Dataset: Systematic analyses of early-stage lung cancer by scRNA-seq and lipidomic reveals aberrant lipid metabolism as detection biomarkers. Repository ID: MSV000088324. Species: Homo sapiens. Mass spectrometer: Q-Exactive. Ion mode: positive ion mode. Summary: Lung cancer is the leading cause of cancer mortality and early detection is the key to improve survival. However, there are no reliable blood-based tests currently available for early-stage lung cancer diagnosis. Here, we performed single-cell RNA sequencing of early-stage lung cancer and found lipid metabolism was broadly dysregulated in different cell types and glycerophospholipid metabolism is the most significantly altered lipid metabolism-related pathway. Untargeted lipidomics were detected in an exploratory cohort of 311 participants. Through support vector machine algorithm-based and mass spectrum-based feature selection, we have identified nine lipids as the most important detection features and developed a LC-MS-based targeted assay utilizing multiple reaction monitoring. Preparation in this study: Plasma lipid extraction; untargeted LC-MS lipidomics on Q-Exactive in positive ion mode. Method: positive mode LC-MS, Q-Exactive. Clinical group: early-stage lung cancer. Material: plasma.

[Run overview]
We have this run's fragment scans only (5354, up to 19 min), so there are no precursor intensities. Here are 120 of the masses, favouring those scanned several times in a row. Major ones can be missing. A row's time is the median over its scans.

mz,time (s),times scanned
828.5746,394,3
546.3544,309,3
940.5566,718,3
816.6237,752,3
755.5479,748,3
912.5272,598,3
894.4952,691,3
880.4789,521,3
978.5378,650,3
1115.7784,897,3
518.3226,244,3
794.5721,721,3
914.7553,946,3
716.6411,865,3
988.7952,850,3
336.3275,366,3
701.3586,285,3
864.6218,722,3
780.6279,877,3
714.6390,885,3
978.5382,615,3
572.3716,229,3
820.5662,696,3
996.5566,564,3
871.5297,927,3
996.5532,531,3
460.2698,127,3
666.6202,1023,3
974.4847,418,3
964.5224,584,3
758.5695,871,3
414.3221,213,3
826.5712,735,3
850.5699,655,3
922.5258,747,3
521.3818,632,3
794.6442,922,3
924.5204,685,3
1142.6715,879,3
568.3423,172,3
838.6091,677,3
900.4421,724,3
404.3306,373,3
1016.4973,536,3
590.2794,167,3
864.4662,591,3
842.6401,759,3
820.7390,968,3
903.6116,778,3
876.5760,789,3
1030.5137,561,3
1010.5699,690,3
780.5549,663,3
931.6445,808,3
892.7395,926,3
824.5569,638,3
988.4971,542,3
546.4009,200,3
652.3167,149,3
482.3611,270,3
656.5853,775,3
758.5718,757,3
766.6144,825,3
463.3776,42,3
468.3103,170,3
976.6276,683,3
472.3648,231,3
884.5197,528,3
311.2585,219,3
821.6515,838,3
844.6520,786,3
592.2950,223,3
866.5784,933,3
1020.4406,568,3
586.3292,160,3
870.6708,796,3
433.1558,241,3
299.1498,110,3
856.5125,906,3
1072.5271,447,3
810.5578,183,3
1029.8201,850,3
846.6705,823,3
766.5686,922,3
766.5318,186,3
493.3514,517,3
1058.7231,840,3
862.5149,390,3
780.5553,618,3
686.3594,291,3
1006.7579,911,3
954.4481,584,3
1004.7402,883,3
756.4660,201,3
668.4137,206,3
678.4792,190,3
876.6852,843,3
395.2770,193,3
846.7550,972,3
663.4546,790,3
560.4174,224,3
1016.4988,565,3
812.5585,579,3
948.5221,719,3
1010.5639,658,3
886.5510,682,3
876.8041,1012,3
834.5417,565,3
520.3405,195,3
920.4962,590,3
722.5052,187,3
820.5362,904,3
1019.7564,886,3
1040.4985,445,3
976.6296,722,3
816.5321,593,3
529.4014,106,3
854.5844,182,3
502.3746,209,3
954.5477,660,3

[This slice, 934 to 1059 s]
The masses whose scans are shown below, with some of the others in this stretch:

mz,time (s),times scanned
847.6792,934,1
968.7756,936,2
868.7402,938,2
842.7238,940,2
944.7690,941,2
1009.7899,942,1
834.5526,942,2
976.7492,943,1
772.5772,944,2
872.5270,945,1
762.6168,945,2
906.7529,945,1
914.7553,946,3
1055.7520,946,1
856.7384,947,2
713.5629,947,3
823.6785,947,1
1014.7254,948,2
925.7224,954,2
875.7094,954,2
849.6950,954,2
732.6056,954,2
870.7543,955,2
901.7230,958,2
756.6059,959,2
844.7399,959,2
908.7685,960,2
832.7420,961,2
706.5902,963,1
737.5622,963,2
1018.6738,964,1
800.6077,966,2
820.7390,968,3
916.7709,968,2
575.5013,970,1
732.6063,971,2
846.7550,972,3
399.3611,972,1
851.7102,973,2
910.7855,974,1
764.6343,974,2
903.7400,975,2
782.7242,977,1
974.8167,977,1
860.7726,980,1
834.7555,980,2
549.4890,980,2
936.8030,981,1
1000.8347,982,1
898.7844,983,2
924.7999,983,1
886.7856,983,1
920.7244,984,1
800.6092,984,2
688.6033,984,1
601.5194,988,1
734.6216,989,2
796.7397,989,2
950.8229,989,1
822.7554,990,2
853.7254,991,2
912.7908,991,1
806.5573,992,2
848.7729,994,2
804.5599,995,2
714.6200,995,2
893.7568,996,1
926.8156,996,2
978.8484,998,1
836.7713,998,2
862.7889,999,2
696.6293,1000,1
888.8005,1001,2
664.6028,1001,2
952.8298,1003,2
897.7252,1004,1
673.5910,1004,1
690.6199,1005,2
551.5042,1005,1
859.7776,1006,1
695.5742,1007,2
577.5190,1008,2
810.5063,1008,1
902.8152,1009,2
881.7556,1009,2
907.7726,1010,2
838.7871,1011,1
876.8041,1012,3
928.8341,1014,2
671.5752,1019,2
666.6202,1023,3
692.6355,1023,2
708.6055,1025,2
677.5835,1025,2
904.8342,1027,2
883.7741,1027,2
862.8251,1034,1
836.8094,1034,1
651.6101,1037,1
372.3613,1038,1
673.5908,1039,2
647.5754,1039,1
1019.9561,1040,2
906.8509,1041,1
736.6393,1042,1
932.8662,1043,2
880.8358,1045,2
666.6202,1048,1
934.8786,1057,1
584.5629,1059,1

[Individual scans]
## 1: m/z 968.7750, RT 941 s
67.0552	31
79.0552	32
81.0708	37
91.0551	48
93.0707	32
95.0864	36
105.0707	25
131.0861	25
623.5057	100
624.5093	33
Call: Lipid: TG 60:12 (C63H98O6, [M+NH4]+). Sum composition; the individual chains are not resolved.
Assigned peaks: 67.0552 = C5H7+ | 79.0552 = C6H7+ | 81.0708 = C6H9+ | 91.0551 = C7H7+ | 93.0707 = C7H9+ | 95.0864 = C7H11+ | 105.0707 = C8H9+ | 131.0861 = C10H11+ | 623.5057 = C41H67O4+

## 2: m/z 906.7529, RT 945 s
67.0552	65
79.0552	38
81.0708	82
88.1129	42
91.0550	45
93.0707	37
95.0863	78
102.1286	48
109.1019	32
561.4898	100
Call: Ion formula C58H100NO6+; adduct and structure open. Likely class: Glycerolipids.
Assigned peaks: 67.0552 = C5H7+ | 79.0552 = C6H7+ | 81.0708 = C6H9+ | 91.0550 = C7H7+ | 93.0707 = C7H9+ | 95.0863 = C7H11+ | 109.1019 = C8H13+ | 561.4898 = C36H65O4+

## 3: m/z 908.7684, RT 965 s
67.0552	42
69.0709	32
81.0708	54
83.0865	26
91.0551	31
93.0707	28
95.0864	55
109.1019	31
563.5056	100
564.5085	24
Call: Level 3: TG 55:7 | C58H98O6 | [M+NH4]+. Only the total of carbons and double bonds is known.
Assigned peaks: 67.0552 = C5H7+ | 69.0709 = C5H9+ | 81.0708 = C6H9+ | 83.0865 = C6H11+ | 91.0551 = C7H7+ | 93.0707 = C7H9+ | 95.0864 = C7H11+ | 109.1019 = C8H13+ | 563.5056 = C36H67O4+

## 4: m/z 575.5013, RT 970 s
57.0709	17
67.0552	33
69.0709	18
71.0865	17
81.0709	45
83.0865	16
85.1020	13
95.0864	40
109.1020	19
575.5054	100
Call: Ion formula C37H67O4+; adduct and structure open.
Assigned peaks: 57.0709 = C4H9+ | 67.0552 = C5H7+ | 69.0709 = C5H9+ | 71.0865 = C5H11+ | 81.0709 = C6H9+ | 83.0865 = C6H11+ | 85.1020 = C6H13+ | 95.0864 = C7H11+ | 109.1020 = C8H13+ | 575.5054 = C37H67O4+ precursor

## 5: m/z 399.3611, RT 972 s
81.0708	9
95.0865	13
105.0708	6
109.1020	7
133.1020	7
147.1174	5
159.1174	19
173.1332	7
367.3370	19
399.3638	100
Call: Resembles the [M+H-H2O]+ spectrum of 7alpha-Hydroxycholesterol (CC(C)CCCC(C)C1CCC2C3C(O)C=C4CC(O)CCC4(C)C3CCC12C, m/z 385.3465); the precursor differs by +CH2. 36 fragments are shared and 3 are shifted. That gives C28H47O+. Reads as one more CH2 (methylated form or homolog). The formula is firmer than the structure.
Assigned peaks: 81.0708 = C6H9+ | 95.0865 = C7H11+ | 105.0708 = C8H9+ | 109.1020 = C8H13+ | 133.1020 = C10H13+ | 147.1174 = C11H15+ | 159.1174 = C12H15+ | 173.1332 = C13H17+ | 367.3370 = C27H43+ | 399.3638 = C28H47O+ precursor

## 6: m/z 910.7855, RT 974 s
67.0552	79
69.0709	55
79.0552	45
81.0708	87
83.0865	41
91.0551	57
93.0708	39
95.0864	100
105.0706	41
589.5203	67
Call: Level 3: TG 55:6 | C58H100O6 | [M+NH4]+. Only the total of carbons and double bonds is known.
Assigned peaks: 67.0552 = C5H7+ | 69.0709 = C5H9+ | 79.0552 = C6H7+ | 81.0708 = C6H9+ | 83.0865 = C6H11+ | 91.0551 = C7H7+ | 93.0708 = C7H9+ | 95.0864 = C7H11+ | 105.0706 = C8H9+ | 589.5203 = C38H69O4+

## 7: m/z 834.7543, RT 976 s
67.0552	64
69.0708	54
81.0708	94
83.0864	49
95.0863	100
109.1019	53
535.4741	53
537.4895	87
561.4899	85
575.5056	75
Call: Level 3: TG 49:2 | C52H96O6 | [M+NH4]+. Sum composition; the individual chains are not resolved.
Assigned peaks: 67.0552 = C5H7+ | 69.0708 = C5H9+ | 81.0708 = C6H9+ | 83.0864 = C6H11+ | 95.0863 = C7H11+ | 109.1019 = C8H13+ | 535.4741 = C34H63O4+ | 537.4895 = C34H65O4+ | 561.4899 = C36H65O4+ | 575.5056 = C37H67O4+

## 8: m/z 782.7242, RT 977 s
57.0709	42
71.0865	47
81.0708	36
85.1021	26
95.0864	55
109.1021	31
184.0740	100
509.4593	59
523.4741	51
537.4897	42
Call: Precursor ion composition C48H96NO6+; no structure assigned.
Assigned peaks: 57.0709 = C4H9+ | 71.0865 = C5H11+ | 81.0708 = C6H9+ | 85.1021 = C6H13+ | 95.0864 = C7H11+ | 109.1021 = C8H13+ | 509.4593 = C32H61O4+ | 523.4741 = C33H63O4+ | 537.4897 = C34H65O4+

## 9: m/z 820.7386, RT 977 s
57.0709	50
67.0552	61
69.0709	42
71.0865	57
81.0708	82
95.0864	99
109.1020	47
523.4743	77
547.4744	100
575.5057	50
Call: Level 3: TG 48:2 | C51H94O6 | [M+NH4]+. Sum composition; the individual chains are not resolved.
Assigned peaks: 57.0709 = C4H9+ | 67.0552 = C5H7+ | 69.0709 = C5H9+ | 71.0865 = C5H11+ | 81.0708 = C6H9+ | 95.0864 = C7H11+ | 109.1020 = C8H13+ | 523.4743 = C33H63O4+ | 547.4744 = C35H63O4+ | 575.5057 = C37H67O4+

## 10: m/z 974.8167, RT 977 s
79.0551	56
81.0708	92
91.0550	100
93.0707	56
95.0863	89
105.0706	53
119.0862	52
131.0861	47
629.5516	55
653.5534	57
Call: Ion formula C63H108NO6+; adduct and structure open. Likely class: Glycerolipids.
Assigned peaks: 79.0551 = C6H7+ | 81.0708 = C6H9+ | 91.0550 = C7H7+ | 93.0707 = C7H9+ | 95.0863 = C7H11+ | 105.0706 = C8H9+ | 119.0862 = C9H11+ | 131.0861 = C10H11+ | 629.5516 = C41H73O4+ | 653.5534 = C43H73O4+

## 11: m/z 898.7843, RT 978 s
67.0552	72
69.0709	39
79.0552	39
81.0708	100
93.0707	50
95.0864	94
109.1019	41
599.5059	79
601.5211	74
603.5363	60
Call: triacylglycerol; TG 54:5; C57H100O6; [M+NH4]+.
Assigned peaks: 67.0552 = C5H7+ | 69.0709 = C5H9+ | 79.0552 = C6H7+ | 81.0708 = C6H9+ | 93.0707 = C7H9+ | 95.0864 = C7H11+ | 109.1019 = C8H13+ | 599.5059 = C39H67O4+ | 601.5211 = C39H69O4+ | 603.5363 = C39H71O4+

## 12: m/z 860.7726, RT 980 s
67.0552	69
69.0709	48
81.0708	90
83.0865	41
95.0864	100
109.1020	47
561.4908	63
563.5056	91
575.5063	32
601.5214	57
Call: [M+NH4]+ of TG 51:3, C54H98O6 (rule-based lipid annotation). Only the total of carbons and double bonds is known.
Assigned peaks: 67.0552 = C5H7+ | 69.0709 = C5H9+ | 81.0708 = C6H9+ | 83.0865 = C6H11+ | 95.0864 = C7H11+ | 109.1020 = C8H13+ | 561.4908 = C36H65O4+ | 563.5056 = C36H67O4+ | 575.5063 = C37H67O4+ | 601.5214 = C39H69O4+

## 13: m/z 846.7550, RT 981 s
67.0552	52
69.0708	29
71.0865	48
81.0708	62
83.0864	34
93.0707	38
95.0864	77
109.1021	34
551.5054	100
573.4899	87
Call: Level 3: TG 50:3 | C53H96O6 | [M+NH4]+. Only the total of carbons and double bonds is known.
Assigned peaks: 67.0552 = C5H7+ | 69.0708 = C5H9+ | 71.0865 = C5H11+ | 81.0708 = C6H9+ | 83.0864 = C6H11+ | 93.0707 = C7H9+ | 95.0864 = C7H11+ | 109.1021 = C8H13+ | 551.5054 = C35H67O4+ | 573.4899 = C37H65O4+

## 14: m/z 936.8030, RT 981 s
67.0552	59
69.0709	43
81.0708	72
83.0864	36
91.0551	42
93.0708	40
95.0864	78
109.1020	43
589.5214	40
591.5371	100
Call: Ion formula C60H106NO6+; adduct and structure open. Likely class: Glycerolipids.
Assigned peaks: 67.0552 = C5H7+ | 69.0709 = C5H9+ | 81.0708 = C6H9+ | 83.0864 = C6H11+ | 91.0551 = C7H7+ | 93.0708 = C7H9+ | 95.0864 = C7H11+ | 109.1020 = C8H13+ | 589.5214 = C38H69O4+ | 591.5371 = C38H71O4+

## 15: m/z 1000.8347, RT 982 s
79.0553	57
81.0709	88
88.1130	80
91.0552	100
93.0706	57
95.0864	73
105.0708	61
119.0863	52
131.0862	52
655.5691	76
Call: Ion formula probably C65H110NO6+.
Assigned peaks: 79.0553 = C6H7+ | 81.0709 = C6H9+ | 91.0552 = C7H7+ | 93.0706 = C7H9+ | 95.0864 = C7H11+ | 105.0708 = C8H9+ | 119.0863 = C9H11+ | 131.0862 = C10H11+ | 655.5691 = C43H75O4+

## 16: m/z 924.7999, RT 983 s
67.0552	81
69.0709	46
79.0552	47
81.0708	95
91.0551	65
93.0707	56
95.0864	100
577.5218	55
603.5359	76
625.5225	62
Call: [M+NH4]+ of TG 56:6, C59H102O6 (rule-based lipid annotation).
Assigned peaks: 67.0552 = C5H7+ | 69.0709 = C5H9+ | 79.0552 = C6H7+ | 81.0708 = C6H9+ | 91.0551 = C7H7+ | 93.0707 = C7H9+ | 95.0864 = C7H11+ | 577.5218 = C37H69O4+ | 603.5359 = C39H71O4+ | 625.5225 = C41H69O4+

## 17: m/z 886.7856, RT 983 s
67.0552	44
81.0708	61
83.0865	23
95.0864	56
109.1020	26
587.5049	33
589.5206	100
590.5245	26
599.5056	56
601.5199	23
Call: Level 3: TG 53:4 | C56H100O6 | [M+NH4]+.
Assigned peaks: 67.0552 = C5H7+ | 81.0708 = C6H9+ | 83.0865 = C6H11+ | 95.0864 = C7H11+ | 109.1020 = C8H13+ | 587.5049 = C38H67O4+ | 589.5206 = C38H69O4+ | 599.5056 = C39H67O4+ | 601.5199 = C39H69O4+

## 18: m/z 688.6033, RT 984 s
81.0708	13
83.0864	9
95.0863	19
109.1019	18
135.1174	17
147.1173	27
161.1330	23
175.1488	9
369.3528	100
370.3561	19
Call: Fragments are those of a cholesteryl ester. Mass fits CE 20:5, C47H74O2, as [M+NH4]+.
Assigned peaks: 81.0708 = C6H9+ | 83.0864 = C6H11+ | 95.0863 = C7H11+ | 109.1019 = C8H13+ | 135.1174 = C10H15+ | 147.1173 = C11H15+ | 161.1330 = C12H17+ | 175.1488 = C13H19+ | 369.3528 = C27H45+

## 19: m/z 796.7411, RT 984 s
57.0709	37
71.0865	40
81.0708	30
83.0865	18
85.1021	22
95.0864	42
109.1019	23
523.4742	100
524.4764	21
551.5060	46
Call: Lipid: TG 46:0 (C49H94O6, [M+NH4]+).
Assigned peaks: 57.0709 = C4H9+ | 71.0865 = C5H11+ | 81.0708 = C6H9+ | 83.0865 = C6H11+ | 85.1021 = C6H13+ | 95.0864 = C7H11+ | 109.1019 = C8H13+ | 523.4742 = C33H63O4+ | 551.5060 = C35H67O4+

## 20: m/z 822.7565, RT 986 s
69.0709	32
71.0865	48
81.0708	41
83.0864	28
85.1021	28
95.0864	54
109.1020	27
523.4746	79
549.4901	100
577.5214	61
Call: Lipid: TG 48:1 (C51H96O6, [M+NH4]+).
Assigned peaks: 69.0709 = C5H9+ | 71.0865 = C5H11+ | 81.0708 = C6H9+ | 83.0864 = C6H11+ | 85.1021 = C6H13+ | 95.0864 = C7H11+ | 109.1020 = C8H13+ | 523.4746 = C33H63O4+ | 549.4901 = C35H65O4+ | 577.5214 = C37H69O4+

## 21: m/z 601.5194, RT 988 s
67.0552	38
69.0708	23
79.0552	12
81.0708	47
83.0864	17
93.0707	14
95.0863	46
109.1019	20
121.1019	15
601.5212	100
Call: Likely formula C39H70O5 ([M+H-H2O]+, ion C39H69O4+). Likely class: Glycerolipids.
Assigned peaks: 67.0552 = C5H7+ | 69.0708 = C5H9+ | 79.0552 = C6H7+ | 81.0708 = C6H9+ | 83.0864 = C6H11+ | 93.0707 = C7H9+ | 95.0863 = C7H11+ | 109.1019 = C8H13+ | 121.1019 = C9H13+ | 601.5212 = C39H69O4+ precursor

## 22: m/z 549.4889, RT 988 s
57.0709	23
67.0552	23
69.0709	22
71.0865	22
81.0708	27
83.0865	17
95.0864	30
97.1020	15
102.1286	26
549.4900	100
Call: Likely formula C35H66O5 ([M+H-H2O]+, ion C35H65O4+). Likely class: Glycerolipids.
Assigned peaks: 57.0709 = C4H9+ | 67.0552 = C5H7+ | 69.0709 = C5H9+ | 71.0865 = C5H11+ | 81.0708 = C6H9+ | 83.0865 = C6H11+ | 95.0864 = C7H11+ | 97.1020 = C7H13+ | 549.4900 = C35H65O4+ precursor

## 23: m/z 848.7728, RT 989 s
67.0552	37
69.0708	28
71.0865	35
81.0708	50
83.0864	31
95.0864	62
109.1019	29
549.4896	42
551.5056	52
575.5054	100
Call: [M+NH4]+ of TG 50:2, C53H98O6 (rule-based lipid annotation). Sum composition; the individual chains are not resolved.
Assigned peaks: 67.0552 = C5H7+ | 69.0708 = C5H9+ | 71.0865 = C5H11+ | 81.0708 = C6H9+ | 83.0864 = C6H11+ | 95.0864 = C7H11+ | 109.1019 = C8H13+ | 549.4896 = C35H65O4+ | 551.5056 = C35H67O4+ | 575.5054 = C37H67O4+

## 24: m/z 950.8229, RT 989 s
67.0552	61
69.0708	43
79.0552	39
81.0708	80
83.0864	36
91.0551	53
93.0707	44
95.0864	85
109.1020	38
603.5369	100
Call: triacylglycerol; TG 58:7; C61H104O6; [M+NH4]+. Sum composition; the individual chains are not resolved.
Assigned peaks: 67.0552 = C5H7+ | 69.0708 = C5H9+ | 79.0552 = C6H7+ | 81.0708 = C6H9+ | 83.0864 = C6H11+ | 91.0551 = C7H7+ | 93.0707 = C7H9+ | 95.0864 = C7H11+ | 109.1020 = C8H13+ | 603.5369 = C39H71O4+

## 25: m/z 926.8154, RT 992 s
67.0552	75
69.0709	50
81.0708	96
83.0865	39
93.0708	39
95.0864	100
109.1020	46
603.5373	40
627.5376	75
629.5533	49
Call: [M+NH4]+ of TG 56:5, C59H104O6 (rule-based lipid annotation). Sum composition; the individual chains are not resolved.
Assigned peaks: 67.0552 = C5H7+ | 69.0709 = C5H9+ | 81.0708 = C6H9+ | 83.0865 = C6H11+ | 93.0708 = C7H9+ | 95.0864 = C7H11+ | 109.1020 = C8H13+ | 603.5373 = C39H71O4+ | 627.5376 = C41H71O4+ | 629.5533 = C41H73O4+

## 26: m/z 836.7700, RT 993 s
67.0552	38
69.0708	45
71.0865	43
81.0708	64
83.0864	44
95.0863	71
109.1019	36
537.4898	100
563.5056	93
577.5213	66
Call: Lipid: TG 49:1 (C52H98O6, [M+NH4]+).
Assigned peaks: 67.0552 = C5H7+ | 69.0708 = C5H9+ | 71.0865 = C5H11+ | 81.0708 = C6H9+ | 83.0864 = C6H11+ | 95.0863 = C7H11+ | 109.1019 = C8H13+ | 537.4898 = C34H65O4+ | 563.5056 = C36H67O4+ | 577.5213 = C37H69O4+

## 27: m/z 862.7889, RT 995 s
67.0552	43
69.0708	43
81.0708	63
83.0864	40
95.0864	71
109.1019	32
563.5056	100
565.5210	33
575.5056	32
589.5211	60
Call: Level 3: TG 51:2 | C54H100O6 | [M+NH4]+. Sum composition; the individual chains are not resolved.
Assigned peaks: 67.0552 = C5H7+ | 69.0708 = C5H9+ | 81.0708 = C6H9+ | 83.0864 = C6H11+ | 95.0864 = C7H11+ | 109.1019 = C8H13+ | 563.5056 = C36H67O4+ | 565.5210 = C36H69O4+ | 575.5056 = C37H67O4+ | 589.5211 = C38H69O4+

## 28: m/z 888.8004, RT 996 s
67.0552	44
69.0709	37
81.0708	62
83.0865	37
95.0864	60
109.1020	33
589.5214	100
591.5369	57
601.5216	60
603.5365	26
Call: Lipid: TG 53:3 (C56H102O6, [M+NH4]+). Only the total of carbons and double bonds is known.
Assigned peaks: 67.0552 = C5H7+ | 69.0709 = C5H9+ | 81.0708 = C6H9+ | 83.0865 = C6H11+ | 95.0864 = C7H11+ | 109.1020 = C8H13+ | 589.5214 = C38H69O4+ | 591.5369 = C38H71O4+ | 601.5216 = C39H69O4+ | 603.5365 = C39H71O4+

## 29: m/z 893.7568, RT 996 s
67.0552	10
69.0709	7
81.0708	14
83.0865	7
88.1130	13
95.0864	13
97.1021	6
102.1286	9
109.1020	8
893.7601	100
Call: Elutes with scan 28, and the two masses fit one molecule, C56H102O6, as [M+NH4]+ there and [M+Na]+ here. That would make the ion C56H102NaO6+.
Assigned peaks: 67.0552 = C5H7+ | 69.0709 = C5H9+ | 81.0708 = C6H9+ | 83.0865 = C6H11+ | 95.0864 = C7H11+ | 97.1021 = C7H13+ | 109.1020 = C8H13+ | 893.7601 = C56H102NaO6+ precursor

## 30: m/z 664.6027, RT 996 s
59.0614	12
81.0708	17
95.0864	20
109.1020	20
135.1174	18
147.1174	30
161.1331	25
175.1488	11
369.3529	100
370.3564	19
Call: cholesteryl ester; CE 18:3; C45H74O2; [M+NH4]+. Double-bond position and branching are not determined.
Assigned peaks: 81.0708 = C6H9+ | 95.0864 = C7H11+ | 109.1020 = C8H13+ | 135.1174 = C10H15+ | 147.1174 = C11H15+ | 161.1331 = C12H17+ | 175.1488 = C13H19+ | 369.3529 = C27H45+

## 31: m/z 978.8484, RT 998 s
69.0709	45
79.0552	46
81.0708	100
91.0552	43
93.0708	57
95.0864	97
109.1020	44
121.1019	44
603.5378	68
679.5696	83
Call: Ion formula C63H112NO6+; adduct and structure open. Likely class: Glycerolipids.
Assigned peaks: 69.0709 = C5H9+ | 79.0552 = C6H7+ | 81.0708 = C6H9+ | 91.0552 = C7H7+ | 93.0708 = C7H9+ | 95.0864 = C7H11+ | 109.1020 = C8H13+ | 121.1019 = C9H13+ | 603.5378 = C39H71O4+ | 679.5696 = C45H75O4+

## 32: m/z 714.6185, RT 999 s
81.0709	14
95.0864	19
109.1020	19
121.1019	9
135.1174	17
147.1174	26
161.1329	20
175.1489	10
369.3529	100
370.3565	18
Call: Lipid: CE 22:6 (C49H76O2, [M+NH4]+).
Assigned peaks: 81.0709 = C6H9+ | 95.0864 = C7H11+ | 109.1020 = C8H13+ | 121.1019 = C9H13+ | 135.1174 = C10H15+ | 147.1174 = C11H15+ | 161.1329 = C12H17+ | 175.1489 = C13H19+ | 369.3529 = C27H45+

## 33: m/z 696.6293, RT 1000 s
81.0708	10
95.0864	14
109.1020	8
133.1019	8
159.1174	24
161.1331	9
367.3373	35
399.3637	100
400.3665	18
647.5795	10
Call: Likely formula C46H78O3 ([M+NH4]+, ion C46H82NO3+). Likely class: Steroids and steroid derivatives.
Assigned peaks: 81.0708 = C6H9+ | 95.0864 = C7H11+ | 109.1020 = C8H13+ | 133.1019 = C10H13+ | 159.1174 = C12H15+ | 161.1331 = C12H17+ | 367.3373 = C27H43+ | 399.3637 = C28H47O+ | 647.5795 = C45H75O2+

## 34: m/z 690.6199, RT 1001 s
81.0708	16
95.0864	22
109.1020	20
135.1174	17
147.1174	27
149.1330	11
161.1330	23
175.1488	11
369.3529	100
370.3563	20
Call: Fragments are those of a cholesteryl ester. Mass fits CE 20:4, C47H76O2, as [M+NH4]+.
Assigned peaks: 81.0708 = C6H9+ | 95.0864 = C7H11+ | 109.1020 = C8H13+ | 135.1174 = C10H15+ | 147.1174 = C11H15+ | 149.1330 = C11H17+ | 161.1330 = C12H17+ | 175.1488 = C13H19+ | 369.3529 = C27H45+

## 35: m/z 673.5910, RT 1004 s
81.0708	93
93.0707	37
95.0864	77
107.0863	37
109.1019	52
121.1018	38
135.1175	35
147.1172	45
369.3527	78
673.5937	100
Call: Appears at about the same time as scan 34, and together they fit one molecule, C47H76O2, as [M+NH4]+ there and [M+H]+ here. Probably CE 20:4, C47H76O2, as [M+H]+.
Assigned peaks: 81.0708 = C6H9+ | 93.0707 = C7H9+ | 95.0864 = C7H11+ | 107.0863 = C8H11+ | 109.1019 = C8H13+ | 121.1018 = C9H13+ | 135.1175 = C10H15+ | 147.1172 = C11H15+ | 369.3527 = C27H45+ | 673.5937 = C47H77O2+ precursor

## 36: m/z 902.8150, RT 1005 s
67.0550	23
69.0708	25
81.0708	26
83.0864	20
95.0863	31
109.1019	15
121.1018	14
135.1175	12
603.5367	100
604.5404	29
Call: Lipid: TG 54:3 (C57H104O6, [M+NH4]+). Sum composition; the individual chains are not resolved.
Assigned peaks: 67.0550 = C5H7+ | 69.0708 = C5H9+ | 81.0708 = C6H9+ | 83.0864 = C6H11+ | 95.0863 = C7H11+ | 109.1019 = C8H13+ | 121.1018 = C9H13+ | 135.1175 = C10H15+ | 603.5367 = C39H71O4+

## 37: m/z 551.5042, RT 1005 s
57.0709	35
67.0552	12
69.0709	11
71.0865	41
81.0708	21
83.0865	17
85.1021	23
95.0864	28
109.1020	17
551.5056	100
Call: Ion formula C35H67O4+; adduct and structure open. Likely class: Glycerolipids.
Assigned peaks: 57.0709 = C4H9+ | 67.0552 = C5H7+ | 69.0709 = C5H9+ | 71.0865 = C5H11+ | 81.0708 = C6H9+ | 83.0865 = C6H11+ | 85.1021 = C6H13+ | 95.0864 = C7H11+ | 109.1020 = C8H13+ | 551.5056 = C35H67O4+ precursor

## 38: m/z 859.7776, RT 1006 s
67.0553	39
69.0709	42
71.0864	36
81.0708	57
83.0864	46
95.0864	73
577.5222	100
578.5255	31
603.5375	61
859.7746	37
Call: Likely formula C55H102O6 ([M+H]+, ion C55H103O6+). Likely class: Glycerolipids.
Assigned peaks: 67.0553 = C5H7+ | 69.0709 = C5H9+ | 71.0864 = C5H11+ | 81.0708 = C6H9+ | 83.0864 = C6H11+ | 95.0864 = C7H11+ | 577.5222 = C37H69O4+ | 603.5375 = C39H71O4+ | 859.7746 = C55H103O6+ precursor

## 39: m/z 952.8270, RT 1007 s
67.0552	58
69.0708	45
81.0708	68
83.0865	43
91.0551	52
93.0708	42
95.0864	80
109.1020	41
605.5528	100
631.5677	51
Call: Ion formula C61H110NO6+; adduct and structure open. Likely class: Glycerolipids.
Assigned peaks: 67.0552 = C5H7+ | 69.0708 = C5H9+ | 81.0708 = C6H9+ | 83.0865 = C6H11+ | 91.0551 = C7H7+ | 93.0708 = C7H9+ | 95.0864 = C7H11+ | 109.1020 = C8H13+ | 605.5528 = C39H73O4+ | 631.5677 = C41H75O4+

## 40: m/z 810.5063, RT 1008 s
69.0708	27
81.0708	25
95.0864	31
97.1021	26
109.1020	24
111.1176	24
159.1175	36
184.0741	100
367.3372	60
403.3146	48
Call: Level 4: C47H73NO8P+.
Assigned peaks: 69.0708 = C5H9+ | 81.0708 = C6H9+ | 95.0864 = C7H11+ | 97.1021 = C7H13+ | 109.1020 = C8H13+ | 111.1176 = C8H15+ | 159.1175 = C12H15+ | 367.3372 = C27H43+

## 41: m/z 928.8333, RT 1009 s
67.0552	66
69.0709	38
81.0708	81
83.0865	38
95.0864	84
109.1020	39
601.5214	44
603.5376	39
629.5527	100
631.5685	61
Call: triacylglycerol; TG 56:4; C59H106O6; [M+NH4]+. Sum composition; the individual chains are not resolved.
Assigned peaks: 67.0552 = C5H7+ | 69.0709 = C5H9+ | 81.0708 = C6H9+ | 83.0865 = C6H11+ | 95.0864 = C7H11+ | 109.1020 = C8H13+ | 601.5214 = C39H69O4+ | 603.5376 = C39H71O4+ | 629.5527 = C41H73O4+ | 631.5685 = C41H75O4+

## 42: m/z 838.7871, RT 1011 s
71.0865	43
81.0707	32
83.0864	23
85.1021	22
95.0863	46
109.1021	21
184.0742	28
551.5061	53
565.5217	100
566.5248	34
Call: Lipid: TG 49:0 (C52H100O6, [M+NH4]+). Sum composition; the individual chains are not resolved.
Assigned peaks: 71.0865 = C5H11+ | 81.0707 = C6H9+ | 83.0864 = C6H11+ | 85.1021 = C6H13+ | 95.0863 = C7H11+ | 109.1021 = C8H13+ | 551.5061 = C35H67O4+ | 565.5217 = C36H69O4+

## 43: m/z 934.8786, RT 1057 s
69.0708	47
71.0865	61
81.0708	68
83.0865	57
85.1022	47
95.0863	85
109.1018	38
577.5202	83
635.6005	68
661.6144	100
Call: Ion formula C59H116NO6+; adduct and structure open.
Assigned peaks: 69.0708 = C5H9+ | 71.0865 = C5H11+ | 81.0708 = C6H9+ | 83.0865 = C6H11+ | 85.1022 = C6H13+ | 95.0863 = C7H11+ | 109.1018 = C8H13+ | 577.5202 = C37H69O4+ | 635.6005 = C41H79O4+ | 661.6144 = C43H81O4+

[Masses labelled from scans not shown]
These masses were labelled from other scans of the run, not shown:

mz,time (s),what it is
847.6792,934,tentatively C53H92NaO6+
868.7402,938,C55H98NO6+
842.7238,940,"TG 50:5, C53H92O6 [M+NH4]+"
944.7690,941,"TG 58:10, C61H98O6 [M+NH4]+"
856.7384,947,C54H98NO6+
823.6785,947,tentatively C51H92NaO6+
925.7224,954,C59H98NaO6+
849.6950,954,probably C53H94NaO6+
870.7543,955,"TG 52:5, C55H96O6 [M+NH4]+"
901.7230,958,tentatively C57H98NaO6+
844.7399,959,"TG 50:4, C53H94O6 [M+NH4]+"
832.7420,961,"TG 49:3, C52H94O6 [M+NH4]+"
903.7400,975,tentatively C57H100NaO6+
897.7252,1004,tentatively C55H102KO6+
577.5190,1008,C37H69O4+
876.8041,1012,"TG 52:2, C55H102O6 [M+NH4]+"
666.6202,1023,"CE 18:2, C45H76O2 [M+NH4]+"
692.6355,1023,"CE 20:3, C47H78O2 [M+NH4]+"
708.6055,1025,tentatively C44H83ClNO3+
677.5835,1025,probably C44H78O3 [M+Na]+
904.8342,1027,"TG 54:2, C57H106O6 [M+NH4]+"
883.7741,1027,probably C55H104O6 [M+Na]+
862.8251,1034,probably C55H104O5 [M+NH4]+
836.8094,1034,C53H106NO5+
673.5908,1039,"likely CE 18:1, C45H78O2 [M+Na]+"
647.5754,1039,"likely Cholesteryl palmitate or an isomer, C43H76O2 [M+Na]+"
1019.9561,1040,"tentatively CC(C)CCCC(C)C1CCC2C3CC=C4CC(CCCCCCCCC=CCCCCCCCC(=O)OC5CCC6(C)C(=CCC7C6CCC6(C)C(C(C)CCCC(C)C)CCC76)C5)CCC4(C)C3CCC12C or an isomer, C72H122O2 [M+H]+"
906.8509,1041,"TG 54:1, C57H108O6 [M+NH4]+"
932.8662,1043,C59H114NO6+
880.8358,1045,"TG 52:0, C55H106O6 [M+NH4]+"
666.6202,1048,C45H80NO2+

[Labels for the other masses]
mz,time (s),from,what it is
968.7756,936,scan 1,"TG 60:12, C63H98O6 [M+NH4]+"
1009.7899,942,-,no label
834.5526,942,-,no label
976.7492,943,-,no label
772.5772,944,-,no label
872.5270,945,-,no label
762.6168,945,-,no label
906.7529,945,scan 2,C58H100NO6+
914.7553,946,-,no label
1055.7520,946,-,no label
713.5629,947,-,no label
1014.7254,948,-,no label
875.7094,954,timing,probably [M+Na]+ of the molecule that gives 870.7543 (TG 52:5)
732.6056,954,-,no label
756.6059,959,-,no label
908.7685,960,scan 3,"TG 55:7, C58H98O6 [M+NH4]+"
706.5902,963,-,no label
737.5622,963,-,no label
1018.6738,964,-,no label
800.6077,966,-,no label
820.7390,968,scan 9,"TG 48:2, C51H94O6 [M+NH4]+"
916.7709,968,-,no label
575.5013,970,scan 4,C37H67O4+
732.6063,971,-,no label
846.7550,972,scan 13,"TG 50:3, C53H96O6 [M+NH4]+"
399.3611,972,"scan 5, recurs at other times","C28H47O+ (perhaps background, or a peak's tail)"
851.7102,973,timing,probably [M+Na]+ of the molecule that gives 846.7550 (TG 50:3)
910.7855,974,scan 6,"TG 55:6, C58H100O6 [M+NH4]+"
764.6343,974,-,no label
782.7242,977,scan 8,C48H96NO6+
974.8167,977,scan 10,C63H108NO6+
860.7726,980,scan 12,"TG 51:3, C54H98O6 [M+NH4]+"
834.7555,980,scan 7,"TG 49:2, C52H96O6 [M+NH4]+"
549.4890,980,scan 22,probably C35H66O5 [M+H-H2O]+
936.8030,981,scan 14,C60H106NO6+
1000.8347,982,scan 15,tentatively C65H110NO6+
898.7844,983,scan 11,"TG 54:5, C57H100O6 [M+NH4]+"
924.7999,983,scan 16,"TG 56:6, C59H102O6 [M+NH4]+"
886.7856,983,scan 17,"TG 53:4, C56H100O6 [M+NH4]+"
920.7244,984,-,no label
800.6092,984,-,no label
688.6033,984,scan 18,"CE 20:5, C47H74O2 [M+NH4]+"
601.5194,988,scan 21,probably C39H70O5 [M+H-H2O]+
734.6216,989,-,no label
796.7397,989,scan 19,"TG 46:0, C49H94O6 [M+NH4]+"
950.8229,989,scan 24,"TG 58:7, C61H104O6 [M+NH4]+"
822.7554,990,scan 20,"TG 48:1, C51H96O6 [M+NH4]+"
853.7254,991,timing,probably [M+Na]+ of the molecule that gives 848.7729 (TG 50:2)
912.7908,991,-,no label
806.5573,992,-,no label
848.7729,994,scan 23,"TG 50:2, C53H98O6 [M+NH4]+"
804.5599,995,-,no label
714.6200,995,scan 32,"CE 22:6, C49H76O2 [M+NH4]+"
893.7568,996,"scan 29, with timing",probably [M+Na]+ of the molecule that gives 888.8005 (TG 53:3)
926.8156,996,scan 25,"TG 56:5, C59H104O6 [M+NH4]+"
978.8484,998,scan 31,C63H112NO6+
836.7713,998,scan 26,"TG 49:1, C52H98O6 [M+NH4]+"
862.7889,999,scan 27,"TG 51:2, C54H100O6 [M+NH4]+"
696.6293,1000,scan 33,probably C46H78O3 [M+NH4]+
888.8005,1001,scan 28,"TG 53:3, C56H102O6 [M+NH4]+"
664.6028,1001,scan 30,"CE 18:3, C45H74O2 [M+NH4]+"
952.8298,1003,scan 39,C61H110NO6+
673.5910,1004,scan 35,"likely CE 20:4, C47H76O2 [M+H]+"
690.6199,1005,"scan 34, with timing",probably [M+NH4]+ of the molecule that gives 673.5910 (likely CE 20:4)
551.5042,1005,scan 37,C35H67O4+
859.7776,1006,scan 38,probably C55H102O6 [M+H]+
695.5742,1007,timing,probably [M+Na]+ of the molecule that gives 673.5910 (likely CE 20:4)
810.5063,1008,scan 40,C47H73NO8P+
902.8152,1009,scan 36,"TG 54:3, C57H104O6 [M+NH4]+"
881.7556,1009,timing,probably [M+Na]+ of the molecule that gives 876.8041 (TG 52:2)
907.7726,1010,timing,probably [M+Na]+ of the molecule that gives 902.8152 (TG 54:3)
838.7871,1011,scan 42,"TG 49:0, C52H100O6 [M+NH4]+"
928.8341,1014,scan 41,"TG 56:4, C59H106O6 [M+NH4]+"
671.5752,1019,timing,probably [M+Na]+ of the molecule that gives 666.6202 (CE 18:2)
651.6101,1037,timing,probably [M+H]+ of the molecule that gives 673.5908 (likely CE 18:1)
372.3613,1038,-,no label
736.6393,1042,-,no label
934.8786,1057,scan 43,C59H116NO6+
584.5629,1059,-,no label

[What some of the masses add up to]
- At 955 s, 2 masses probably come from one molecule, TG 52:5 (C55H96O6): 870.7543 [M+NH4]+ and 875.7094 [M+Na]+.
- At 972 s, 2 masses probably come from one molecule, TG 50:3 (C53H96O6): 846.7550 [M+NH4]+ and 851.7102 [M+Na]+.
- At 994 s, 2 masses probably come from one molecule, TG 50:2 (C53H98O6): 848.7729 [M+NH4]+ and 853.7254 [M+Na]+.
- At 1001 s, 2 masses probably come from one molecule, TG 53:3 (C56H102O6): 888.8005 [M+NH4]+ and 893.7568 [M+Na]+.
- At 1004 s, 3 masses probably come from one molecule, likely CE 20:4 (C47H76O2): 673.5910 [M+H]+, 695.5742 [M+Na]+ and 690.6199 [M+NH4]+.
- At 1009 s, 2 masses probably come from one molecule, TG 54:3 (C57H104O6): 902.8152 [M+NH4]+ and 907.7726 [M+Na]+.
- At 1012 s, 2 masses probably come from one molecule, TG 52:2 (C55H102O6): 876.8041 [M+NH4]+ and 881.7556 [M+Na]+.
- At 1023 s, 2 masses probably come from one molecule, CE 18:2 (C45H76O2): 666.6202 [M+NH4]+ and 671.5752 [M+Na]+.
- At 1039 s, 2 masses probably come from one molecule, likely CE 18:1 (C45H78O2): 673.5908 [M+Na]+ and 651.6101 [M+H]+.